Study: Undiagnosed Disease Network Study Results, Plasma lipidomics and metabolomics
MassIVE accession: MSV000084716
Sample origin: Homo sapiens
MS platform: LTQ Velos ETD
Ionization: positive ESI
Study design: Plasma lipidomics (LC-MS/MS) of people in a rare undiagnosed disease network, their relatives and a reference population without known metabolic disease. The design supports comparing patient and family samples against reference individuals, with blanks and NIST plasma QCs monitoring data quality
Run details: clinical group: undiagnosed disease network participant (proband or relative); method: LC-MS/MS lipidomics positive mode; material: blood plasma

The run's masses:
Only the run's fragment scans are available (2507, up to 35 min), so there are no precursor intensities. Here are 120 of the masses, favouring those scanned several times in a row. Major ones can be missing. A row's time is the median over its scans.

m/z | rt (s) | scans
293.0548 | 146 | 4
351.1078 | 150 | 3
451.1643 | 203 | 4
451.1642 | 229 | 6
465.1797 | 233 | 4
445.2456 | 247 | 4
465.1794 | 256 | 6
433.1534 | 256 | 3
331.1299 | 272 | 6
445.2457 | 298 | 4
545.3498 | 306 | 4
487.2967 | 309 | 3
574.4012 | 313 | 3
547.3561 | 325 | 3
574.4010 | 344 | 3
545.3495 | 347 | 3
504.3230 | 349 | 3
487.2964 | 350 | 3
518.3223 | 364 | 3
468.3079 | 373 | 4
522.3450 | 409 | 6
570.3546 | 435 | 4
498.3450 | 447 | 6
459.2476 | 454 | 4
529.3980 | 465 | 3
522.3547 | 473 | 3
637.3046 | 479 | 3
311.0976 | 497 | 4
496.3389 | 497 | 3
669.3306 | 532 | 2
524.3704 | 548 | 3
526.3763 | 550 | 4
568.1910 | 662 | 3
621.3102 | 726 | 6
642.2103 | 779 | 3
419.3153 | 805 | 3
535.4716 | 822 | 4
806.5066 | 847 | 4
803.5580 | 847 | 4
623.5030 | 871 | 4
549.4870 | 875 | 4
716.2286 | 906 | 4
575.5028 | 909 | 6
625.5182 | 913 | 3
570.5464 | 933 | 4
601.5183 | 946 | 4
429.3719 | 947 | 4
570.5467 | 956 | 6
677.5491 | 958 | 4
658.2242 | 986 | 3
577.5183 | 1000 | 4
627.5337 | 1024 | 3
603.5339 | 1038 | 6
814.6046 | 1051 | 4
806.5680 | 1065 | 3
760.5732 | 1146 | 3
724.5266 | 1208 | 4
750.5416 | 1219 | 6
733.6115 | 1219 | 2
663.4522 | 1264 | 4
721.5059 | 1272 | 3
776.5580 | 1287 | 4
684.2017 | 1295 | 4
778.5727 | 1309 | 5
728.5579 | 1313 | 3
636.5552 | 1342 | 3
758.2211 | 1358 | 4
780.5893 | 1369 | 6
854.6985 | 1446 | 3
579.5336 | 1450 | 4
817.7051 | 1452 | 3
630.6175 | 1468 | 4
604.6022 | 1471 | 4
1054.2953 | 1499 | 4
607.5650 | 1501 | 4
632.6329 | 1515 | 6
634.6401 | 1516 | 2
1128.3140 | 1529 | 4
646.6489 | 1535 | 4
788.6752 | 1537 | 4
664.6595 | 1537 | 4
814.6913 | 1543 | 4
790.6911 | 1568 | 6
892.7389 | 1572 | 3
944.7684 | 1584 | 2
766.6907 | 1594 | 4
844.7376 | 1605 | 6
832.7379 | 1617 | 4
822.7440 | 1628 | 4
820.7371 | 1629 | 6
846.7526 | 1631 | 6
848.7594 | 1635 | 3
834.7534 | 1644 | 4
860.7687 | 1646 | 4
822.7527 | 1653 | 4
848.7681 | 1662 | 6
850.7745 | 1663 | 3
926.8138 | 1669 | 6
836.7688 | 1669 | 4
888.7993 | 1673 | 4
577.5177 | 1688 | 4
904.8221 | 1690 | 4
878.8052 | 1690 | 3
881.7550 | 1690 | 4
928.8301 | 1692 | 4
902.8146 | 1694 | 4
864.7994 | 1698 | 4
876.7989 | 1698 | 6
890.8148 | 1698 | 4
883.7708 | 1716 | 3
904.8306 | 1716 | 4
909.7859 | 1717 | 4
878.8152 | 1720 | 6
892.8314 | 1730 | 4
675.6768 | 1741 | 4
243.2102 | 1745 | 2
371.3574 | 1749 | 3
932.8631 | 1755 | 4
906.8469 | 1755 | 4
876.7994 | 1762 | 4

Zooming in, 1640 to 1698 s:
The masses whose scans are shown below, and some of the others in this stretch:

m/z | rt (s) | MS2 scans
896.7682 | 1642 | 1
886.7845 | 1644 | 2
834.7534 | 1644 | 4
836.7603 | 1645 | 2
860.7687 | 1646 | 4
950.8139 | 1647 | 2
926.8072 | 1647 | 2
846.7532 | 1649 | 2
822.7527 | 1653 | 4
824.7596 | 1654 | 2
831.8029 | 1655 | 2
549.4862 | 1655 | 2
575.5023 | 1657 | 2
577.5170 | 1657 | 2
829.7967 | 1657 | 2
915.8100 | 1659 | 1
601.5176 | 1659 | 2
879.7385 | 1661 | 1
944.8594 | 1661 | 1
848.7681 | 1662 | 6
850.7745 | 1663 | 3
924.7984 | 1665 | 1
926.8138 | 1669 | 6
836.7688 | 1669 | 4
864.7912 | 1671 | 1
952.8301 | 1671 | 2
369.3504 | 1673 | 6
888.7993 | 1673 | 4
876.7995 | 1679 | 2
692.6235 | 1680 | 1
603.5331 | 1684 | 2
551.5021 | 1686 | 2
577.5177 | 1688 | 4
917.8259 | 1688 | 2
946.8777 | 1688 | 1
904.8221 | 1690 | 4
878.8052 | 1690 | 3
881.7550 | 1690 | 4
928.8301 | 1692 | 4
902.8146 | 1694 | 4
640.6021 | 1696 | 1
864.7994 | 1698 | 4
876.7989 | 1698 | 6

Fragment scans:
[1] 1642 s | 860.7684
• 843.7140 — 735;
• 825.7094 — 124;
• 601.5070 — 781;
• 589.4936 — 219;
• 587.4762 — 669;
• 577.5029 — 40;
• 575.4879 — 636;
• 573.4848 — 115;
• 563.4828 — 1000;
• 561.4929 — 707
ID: Ion formula probably C54H102NO6+. Much of the strong signal is not assigned to this ion.

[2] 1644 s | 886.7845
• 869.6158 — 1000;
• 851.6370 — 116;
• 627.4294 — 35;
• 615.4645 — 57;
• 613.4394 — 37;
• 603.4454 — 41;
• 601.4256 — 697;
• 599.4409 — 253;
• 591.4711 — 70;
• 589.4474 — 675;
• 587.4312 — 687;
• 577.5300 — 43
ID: Ion formula probably C56H104NO6+. This scan alone may not settle the call. Much of the strong signal is not assigned to this ion.

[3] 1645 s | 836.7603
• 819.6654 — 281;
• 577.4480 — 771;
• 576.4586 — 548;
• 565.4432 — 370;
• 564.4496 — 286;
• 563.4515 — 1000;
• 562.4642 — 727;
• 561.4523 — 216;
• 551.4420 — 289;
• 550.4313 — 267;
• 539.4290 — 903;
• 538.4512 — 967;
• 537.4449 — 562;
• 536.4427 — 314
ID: Ion formula probably C52H100NO6+. The selected precursor is its M+2 isotope peak.

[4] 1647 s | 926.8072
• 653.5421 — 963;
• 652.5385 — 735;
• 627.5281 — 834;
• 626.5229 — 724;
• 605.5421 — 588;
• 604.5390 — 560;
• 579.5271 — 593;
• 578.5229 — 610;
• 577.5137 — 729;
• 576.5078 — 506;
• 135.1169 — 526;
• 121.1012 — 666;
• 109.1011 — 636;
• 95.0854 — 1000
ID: Composition C59H106NO6+; not identified further. The selected precursor is its M+2 isotope peak.

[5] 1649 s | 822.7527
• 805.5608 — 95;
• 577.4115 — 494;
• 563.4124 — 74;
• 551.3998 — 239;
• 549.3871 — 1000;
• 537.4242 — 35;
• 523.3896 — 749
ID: Composition C51H100NO6+; not identified further. This scan alone may not settle the call. Much of the strong signal is not assigned to this ion.

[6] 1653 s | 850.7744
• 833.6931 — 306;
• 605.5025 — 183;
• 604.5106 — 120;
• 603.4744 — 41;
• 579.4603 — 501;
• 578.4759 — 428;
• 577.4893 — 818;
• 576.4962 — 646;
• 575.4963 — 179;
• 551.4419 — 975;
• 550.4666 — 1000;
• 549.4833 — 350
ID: Ion formula probably C53H102NO6+. The selected precursor is its M+2 isotope peak.

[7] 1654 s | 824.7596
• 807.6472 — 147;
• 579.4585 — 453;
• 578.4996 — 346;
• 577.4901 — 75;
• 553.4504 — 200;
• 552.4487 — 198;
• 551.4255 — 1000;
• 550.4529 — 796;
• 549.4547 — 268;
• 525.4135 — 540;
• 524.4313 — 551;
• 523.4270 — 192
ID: Ion formula probably C51H100NO6+. The selected precursor is its M+2 isotope peak.

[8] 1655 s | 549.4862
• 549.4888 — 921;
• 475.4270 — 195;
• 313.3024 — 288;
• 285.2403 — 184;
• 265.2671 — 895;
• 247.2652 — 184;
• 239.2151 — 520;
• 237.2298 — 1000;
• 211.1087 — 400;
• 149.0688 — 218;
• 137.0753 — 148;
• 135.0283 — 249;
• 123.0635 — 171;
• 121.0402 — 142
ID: Composition C35H65O4+; not identified further. This scan alone may not settle the call. Much of the strong signal is not assigned to this ion.

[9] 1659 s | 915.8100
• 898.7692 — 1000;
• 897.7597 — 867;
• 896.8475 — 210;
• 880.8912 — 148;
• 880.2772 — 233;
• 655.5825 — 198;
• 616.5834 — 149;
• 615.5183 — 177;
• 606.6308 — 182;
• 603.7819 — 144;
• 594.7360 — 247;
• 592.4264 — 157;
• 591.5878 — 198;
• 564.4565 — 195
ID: Composition C57H107N2O6+; not identified further. Another ion of the same compound would help confirm this.

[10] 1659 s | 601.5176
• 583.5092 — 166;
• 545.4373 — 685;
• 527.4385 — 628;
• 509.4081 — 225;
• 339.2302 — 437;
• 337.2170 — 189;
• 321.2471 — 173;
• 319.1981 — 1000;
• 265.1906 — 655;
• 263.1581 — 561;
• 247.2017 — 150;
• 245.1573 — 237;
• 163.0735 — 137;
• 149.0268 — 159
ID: Ion formula probably C39H69O4+. This scan alone may not settle the call. Much of the strong signal is not assigned to this ion.

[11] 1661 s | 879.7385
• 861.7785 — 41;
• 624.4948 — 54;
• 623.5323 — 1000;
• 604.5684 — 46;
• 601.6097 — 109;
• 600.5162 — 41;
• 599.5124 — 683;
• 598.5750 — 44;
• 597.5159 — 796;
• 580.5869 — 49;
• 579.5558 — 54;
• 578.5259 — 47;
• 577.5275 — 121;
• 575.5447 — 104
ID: Ion formula probably C55H100NaO6+. This scan alone may not settle the call.

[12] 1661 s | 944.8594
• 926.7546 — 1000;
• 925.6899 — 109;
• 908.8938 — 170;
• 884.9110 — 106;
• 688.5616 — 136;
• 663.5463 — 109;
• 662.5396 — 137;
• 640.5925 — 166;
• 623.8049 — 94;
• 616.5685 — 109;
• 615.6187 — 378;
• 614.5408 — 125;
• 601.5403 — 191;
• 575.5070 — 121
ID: Ion formula probably C60H114NO6+. This scan alone may not settle the call.

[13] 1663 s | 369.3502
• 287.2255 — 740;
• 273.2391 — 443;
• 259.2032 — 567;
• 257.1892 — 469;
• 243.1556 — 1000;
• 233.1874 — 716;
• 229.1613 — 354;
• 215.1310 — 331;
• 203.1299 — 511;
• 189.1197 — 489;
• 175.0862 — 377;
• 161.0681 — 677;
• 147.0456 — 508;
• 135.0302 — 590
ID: Composition C27H45+; not identified further. This scan alone may not settle the call. Much of the strong signal is not assigned to this ion.

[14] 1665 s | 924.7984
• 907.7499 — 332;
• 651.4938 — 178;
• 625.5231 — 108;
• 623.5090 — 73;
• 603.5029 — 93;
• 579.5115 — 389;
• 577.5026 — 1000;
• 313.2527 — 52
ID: Composition C59H106NO6+; not identified further.

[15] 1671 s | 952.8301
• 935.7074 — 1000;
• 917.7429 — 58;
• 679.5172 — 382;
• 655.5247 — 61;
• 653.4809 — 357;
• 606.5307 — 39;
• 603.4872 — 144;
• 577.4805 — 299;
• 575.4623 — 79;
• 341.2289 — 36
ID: Ion formula probably C61H110NO6+. This scan alone may not settle the call. Much of the strong signal is not assigned to this ion.

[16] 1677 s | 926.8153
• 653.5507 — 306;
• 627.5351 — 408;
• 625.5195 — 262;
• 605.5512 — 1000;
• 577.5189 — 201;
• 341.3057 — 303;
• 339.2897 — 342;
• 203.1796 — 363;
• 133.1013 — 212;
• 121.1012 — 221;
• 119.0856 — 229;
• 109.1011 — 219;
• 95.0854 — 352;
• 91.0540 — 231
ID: [M+NH4]+ of TG 56:5, C59H104O6 (rule-based lipid annotation). Only the total of carbons and double bonds is known.
Annotated peaks: 653.5507 C43H73O4+; 627.5351 C41H71O4+; 625.5195 C41H69O4+; 605.5512 C39H73O4+; 577.5189 C37H69O4+; 341.3057 C21H41O3+; 339.2897 C21H39O3+; 203.1796 C15H23+; 133.1013 C10H13+; 121.1012 C9H13+; 119.0856 C9H11+; 109.1011 C8H13+; 95.0854 C7H11+; 91.0540 C7H7+

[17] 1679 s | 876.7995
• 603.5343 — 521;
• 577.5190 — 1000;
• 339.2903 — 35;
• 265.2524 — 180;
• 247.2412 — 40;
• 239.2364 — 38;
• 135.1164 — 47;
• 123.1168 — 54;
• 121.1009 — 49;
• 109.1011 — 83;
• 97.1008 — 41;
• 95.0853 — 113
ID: triacylglycerol; TG 52:2; C55H102O6; [M+NH4]+.
Annotated peaks: 603.5343 C39H71O4+; 577.5190 C37H69O4+; 265.2524 C18H33O+; 135.1164 C10H15+; 123.1168 C9H15+; 121.1009 C9H13+; 109.1011 C8H13+; 97.1008 C7H13+; 95.0853 C7H11+

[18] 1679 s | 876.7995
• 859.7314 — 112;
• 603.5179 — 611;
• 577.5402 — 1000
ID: Composition C55H106NO6+; not identified further. This scan alone may not settle the call.

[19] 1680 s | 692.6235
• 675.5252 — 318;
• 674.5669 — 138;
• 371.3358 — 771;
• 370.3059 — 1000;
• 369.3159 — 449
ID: Ion formula probably C47H80NO2+. The selected precursor is its M+2 isotope peak.

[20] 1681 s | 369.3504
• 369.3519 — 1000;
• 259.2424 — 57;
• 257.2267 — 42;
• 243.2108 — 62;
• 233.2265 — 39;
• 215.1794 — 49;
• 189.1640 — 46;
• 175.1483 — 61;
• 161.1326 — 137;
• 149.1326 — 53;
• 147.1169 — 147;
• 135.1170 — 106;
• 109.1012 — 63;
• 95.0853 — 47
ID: Composition C27H45+; not identified further. (p = 1.00). Class: Steroids and steroid derivatives.
Annotated peaks: 369.3519 precursor; 259.2424 C19H31+; 257.2267 C19H29+; 243.2108 C18H27+; 233.2265 C17H29+; 215.1794 C16H23+; 189.1640 C14H21+; 175.1483 C13H19+; 161.1326 C12H17+; 149.1326 C11H17+; 147.1169 C11H15+; 135.1170 C10H15+; 109.1012 C8H13+; 95.0853 C7H11+

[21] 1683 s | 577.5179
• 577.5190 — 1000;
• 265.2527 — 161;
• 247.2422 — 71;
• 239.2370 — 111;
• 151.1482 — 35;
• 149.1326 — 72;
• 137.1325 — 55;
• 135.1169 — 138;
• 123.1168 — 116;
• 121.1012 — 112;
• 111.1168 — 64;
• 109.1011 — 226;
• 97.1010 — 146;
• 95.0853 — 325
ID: Composition C37H69O4+; not identified further. (p = 1.00). Class: Glycerolipids.
Annotated peaks: 577.5190 precursor; 265.2527 C18H33O+; 247.2422 C18H31+; 239.2370 C16H31O+; 151.1482 C11H19+; 149.1326 C11H17+; 137.1325 C10H17+; 135.1169 C10H15+; 123.1168 C9H15+; 121.1012 C9H13+; 111.1168 C8H15+; 109.1011 C8H13+; 97.1010 C7H13+; 95.0853 C7H11+

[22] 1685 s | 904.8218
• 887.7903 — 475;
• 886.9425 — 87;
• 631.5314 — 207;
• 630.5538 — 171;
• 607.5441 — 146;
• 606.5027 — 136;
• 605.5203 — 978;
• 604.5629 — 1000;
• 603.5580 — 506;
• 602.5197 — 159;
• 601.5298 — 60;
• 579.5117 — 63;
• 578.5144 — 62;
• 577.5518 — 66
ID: Ion formula probably C57H108NO6+. The selected precursor is its M+2 isotope peak.

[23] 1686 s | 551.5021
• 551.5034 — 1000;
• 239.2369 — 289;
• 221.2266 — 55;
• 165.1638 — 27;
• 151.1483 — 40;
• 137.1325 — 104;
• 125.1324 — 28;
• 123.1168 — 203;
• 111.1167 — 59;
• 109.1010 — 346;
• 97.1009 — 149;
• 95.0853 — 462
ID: Composition C35H67O4+; not identified further. (p = 1.00). Class: Glycerolipids.
Annotated peaks: 551.5034 precursor; 239.2369 C16H31O+; 221.2266 C16H29+; 165.1638 C12H21+; 151.1483 C11H19+; 137.1325 C10H17+; 125.1324 C9H17+; 123.1168 C9H15+; 111.1167 C8H15+; 109.1010 C8H13+; 97.1009 C7H13+; 95.0853 C7H11+

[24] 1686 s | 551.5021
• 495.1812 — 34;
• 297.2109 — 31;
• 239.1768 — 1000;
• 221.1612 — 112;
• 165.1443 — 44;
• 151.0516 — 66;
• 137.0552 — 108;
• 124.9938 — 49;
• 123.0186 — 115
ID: Composition C35H67O4+; not identified further. This scan alone may not settle the call. Much of the strong signal is not assigned to this ion.

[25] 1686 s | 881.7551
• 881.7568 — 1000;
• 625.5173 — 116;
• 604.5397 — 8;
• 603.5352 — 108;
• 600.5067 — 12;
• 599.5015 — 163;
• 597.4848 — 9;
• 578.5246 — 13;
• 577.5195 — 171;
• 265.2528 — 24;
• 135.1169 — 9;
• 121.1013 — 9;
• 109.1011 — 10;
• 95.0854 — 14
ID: Ion C55H102NaO6+, likely [M+Na]+ of C55H102O6; structure open. (p = 0.95). Class: Glycerolipids.
Annotated peaks: 881.7568 precursor; 625.5173 C39H70NaO4+; 603.5352 C39H71O4+; 597.4848 C37H66NaO4+; 577.5195 C37H69O4+; 265.2528 C18H33O+; 135.1169 C10H15+; 121.1013 C9H13+; 109.1011 C8H13+; 95.0854 C7H11+

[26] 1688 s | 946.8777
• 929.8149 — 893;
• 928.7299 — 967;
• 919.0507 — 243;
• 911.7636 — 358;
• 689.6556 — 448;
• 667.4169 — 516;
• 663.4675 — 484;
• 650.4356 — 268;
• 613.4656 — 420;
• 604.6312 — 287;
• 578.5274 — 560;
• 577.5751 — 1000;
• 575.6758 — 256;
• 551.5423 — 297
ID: Ion formula probably C60H116NO6+.

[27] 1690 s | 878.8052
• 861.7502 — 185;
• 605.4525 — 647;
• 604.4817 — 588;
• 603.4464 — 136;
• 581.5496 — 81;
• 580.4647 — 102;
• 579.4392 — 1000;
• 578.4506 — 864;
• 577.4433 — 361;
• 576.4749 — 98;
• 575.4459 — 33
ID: Ion formula probably C55H106NO6+. The selected precursor is its M+2 isotope peak.

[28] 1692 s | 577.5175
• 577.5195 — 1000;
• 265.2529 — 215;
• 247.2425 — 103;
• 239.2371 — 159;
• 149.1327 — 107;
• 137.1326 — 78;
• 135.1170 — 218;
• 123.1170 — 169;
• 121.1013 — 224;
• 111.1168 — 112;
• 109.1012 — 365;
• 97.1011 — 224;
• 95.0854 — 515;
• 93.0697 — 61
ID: Composition C37H69O4+; not identified further. (p = 1.00). Class: Glycerolipids.
Annotated peaks: 577.5195 precursor; 265.2529 C18H33O+; 247.2425 C18H31+; 239.2371 C16H31O+; 149.1327 C11H17+; 137.1326 C10H17+; 135.1170 C10H15+; 123.1170 C9H15+; 121.1013 C9H13+; 111.1168 C8H15+; 109.1012 C8H13+; 97.1011 C7H13+; 95.0854 C7H11+; 93.0697 C7H9+

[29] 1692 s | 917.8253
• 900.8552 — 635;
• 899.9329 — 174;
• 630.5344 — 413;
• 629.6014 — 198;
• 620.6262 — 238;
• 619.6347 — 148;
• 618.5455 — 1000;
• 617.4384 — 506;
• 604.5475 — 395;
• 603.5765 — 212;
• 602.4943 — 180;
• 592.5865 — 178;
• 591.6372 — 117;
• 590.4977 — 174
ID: Ion formula probably C57H109N2O6+. Another ion of the same compound would help confirm this.

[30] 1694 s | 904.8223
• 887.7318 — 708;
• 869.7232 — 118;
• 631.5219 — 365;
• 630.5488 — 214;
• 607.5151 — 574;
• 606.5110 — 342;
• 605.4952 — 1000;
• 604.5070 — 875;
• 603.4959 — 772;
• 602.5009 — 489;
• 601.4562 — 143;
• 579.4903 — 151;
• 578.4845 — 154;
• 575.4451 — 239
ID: Ion formula probably C57H108NO6+. The selected precursor is its M+2 isotope peak.

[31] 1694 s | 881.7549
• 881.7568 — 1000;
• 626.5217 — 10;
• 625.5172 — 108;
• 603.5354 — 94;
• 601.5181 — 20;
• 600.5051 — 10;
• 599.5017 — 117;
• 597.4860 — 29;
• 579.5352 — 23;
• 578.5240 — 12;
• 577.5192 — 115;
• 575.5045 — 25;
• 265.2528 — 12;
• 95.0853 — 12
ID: Ion C55H102NaO6+, likely [M+Na]+ of C55H102O6; structure open. (p = 0.96). Class: Glycerolipids.
Annotated peaks: 881.7568 precursor; 625.5172 C39H70NaO4+; 603.5354 C39H71O4+; 597.4860 C37H66NaO4+; 579.5352 C37H71O4+; 577.5192 C37H69O4+; 575.5045 C37H67O4+; 265.2528 C18H33O+; 95.0853 C7H11+

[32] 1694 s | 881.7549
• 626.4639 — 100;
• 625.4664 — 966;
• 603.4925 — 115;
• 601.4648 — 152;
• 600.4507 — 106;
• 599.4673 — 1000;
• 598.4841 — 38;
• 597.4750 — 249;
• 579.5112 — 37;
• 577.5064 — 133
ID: Ion formula probably C55H102NaO6+. This scan alone may not settle the call.

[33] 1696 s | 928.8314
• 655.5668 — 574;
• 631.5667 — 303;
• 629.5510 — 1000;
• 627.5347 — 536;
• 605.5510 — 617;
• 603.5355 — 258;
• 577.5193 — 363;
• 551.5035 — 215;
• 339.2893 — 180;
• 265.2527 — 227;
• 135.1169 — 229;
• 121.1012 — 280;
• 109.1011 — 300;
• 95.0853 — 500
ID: Level 3: TG 56:4 | C59H106O6 | [M+NH4]+. Sum composition; the individual chains are not resolved.
Annotated peaks: 655.5668 C43H75O4+; 631.5667 C41H75O4+; 629.5510 C41H73O4+; 627.5347 C41H71O4+; 605.5510 C39H73O4+; 603.5355 C39H71O4+; 577.5193 C37H69O4+; 551.5035 C35H67O4+; 339.2893 C21H39O3+; 265.2527 C18H33O+; 135.1169 C10H15+; 121.1012 C9H13+; 109.1011 C8H13+; 95.0853 C7H11+

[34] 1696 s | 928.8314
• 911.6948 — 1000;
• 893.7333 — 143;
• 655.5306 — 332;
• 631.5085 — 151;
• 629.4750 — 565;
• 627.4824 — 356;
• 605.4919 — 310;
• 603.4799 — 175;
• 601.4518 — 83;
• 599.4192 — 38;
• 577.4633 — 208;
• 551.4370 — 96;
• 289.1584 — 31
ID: Ion formula probably C59H110NO6+. Much of the strong signal is not assigned to this ion.

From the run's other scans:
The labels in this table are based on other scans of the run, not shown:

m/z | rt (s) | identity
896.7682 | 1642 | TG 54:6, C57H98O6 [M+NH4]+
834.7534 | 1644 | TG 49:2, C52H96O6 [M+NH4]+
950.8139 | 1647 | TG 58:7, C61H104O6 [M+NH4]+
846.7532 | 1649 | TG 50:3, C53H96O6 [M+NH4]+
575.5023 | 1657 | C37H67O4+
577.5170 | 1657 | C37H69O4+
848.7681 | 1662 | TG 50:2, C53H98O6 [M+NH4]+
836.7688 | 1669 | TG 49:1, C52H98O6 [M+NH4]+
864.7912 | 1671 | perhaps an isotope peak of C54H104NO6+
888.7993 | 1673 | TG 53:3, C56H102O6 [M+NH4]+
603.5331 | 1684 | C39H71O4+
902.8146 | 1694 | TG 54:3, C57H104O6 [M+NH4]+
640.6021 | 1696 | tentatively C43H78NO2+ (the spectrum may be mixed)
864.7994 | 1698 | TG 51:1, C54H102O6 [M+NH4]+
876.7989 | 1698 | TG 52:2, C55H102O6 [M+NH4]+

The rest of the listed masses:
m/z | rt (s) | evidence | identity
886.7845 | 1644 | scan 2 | tentatively C56H104NO6+ (the spectrum may be mixed)
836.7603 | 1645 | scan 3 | perhaps an isotope peak of C52H100NO6+
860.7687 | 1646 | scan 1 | tentatively C54H102NO6+ (the spectrum may be mixed)
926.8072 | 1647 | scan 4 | perhaps an isotope peak of C59H106NO6+
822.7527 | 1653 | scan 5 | probably C51H100NO6+ (the spectrum may be mixed)
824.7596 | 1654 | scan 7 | perhaps an isotope peak of C51H100NO6+
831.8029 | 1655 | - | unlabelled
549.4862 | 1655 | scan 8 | probably C35H65O4+ (the spectrum may be mixed)
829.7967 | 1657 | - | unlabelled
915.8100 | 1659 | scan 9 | probably C57H107N2O6+
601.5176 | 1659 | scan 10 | tentatively C39H69O4+ (the spectrum may be mixed)
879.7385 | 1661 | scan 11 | tentatively C55H100NaO6+
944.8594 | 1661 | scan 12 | tentatively C60H114NO6+
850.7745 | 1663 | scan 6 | perhaps an isotope peak of C53H102NO6+
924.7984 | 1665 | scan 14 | probably C59H106NO6+
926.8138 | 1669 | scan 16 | TG 56:5, C59H104O6 [M+NH4]+
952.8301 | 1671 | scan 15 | tentatively C61H110NO6+ (the spectrum may be mixed)
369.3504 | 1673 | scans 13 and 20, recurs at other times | probably C27H45+ (the spectrum may be mixed) (perhaps background, or a peak's tail)
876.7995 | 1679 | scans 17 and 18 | TG 52:2, C55H102O6 [M+NH4]+
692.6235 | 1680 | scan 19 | perhaps an isotope peak of C47H80NO2+
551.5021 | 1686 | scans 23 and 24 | C35H67O4+
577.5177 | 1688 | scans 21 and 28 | C37H69O4+
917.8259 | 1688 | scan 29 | tentatively C57H109N2O6+
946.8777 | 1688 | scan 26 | tentatively C60H116NO6+
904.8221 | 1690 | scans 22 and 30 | perhaps an isotope peak of C57H108NO6+
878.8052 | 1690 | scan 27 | perhaps an isotope peak of C55H106NO6+
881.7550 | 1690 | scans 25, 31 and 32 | probably C55H102O6 [M+Na]+
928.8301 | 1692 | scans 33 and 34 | TG 56:4, C59H106O6 [M+NH4]+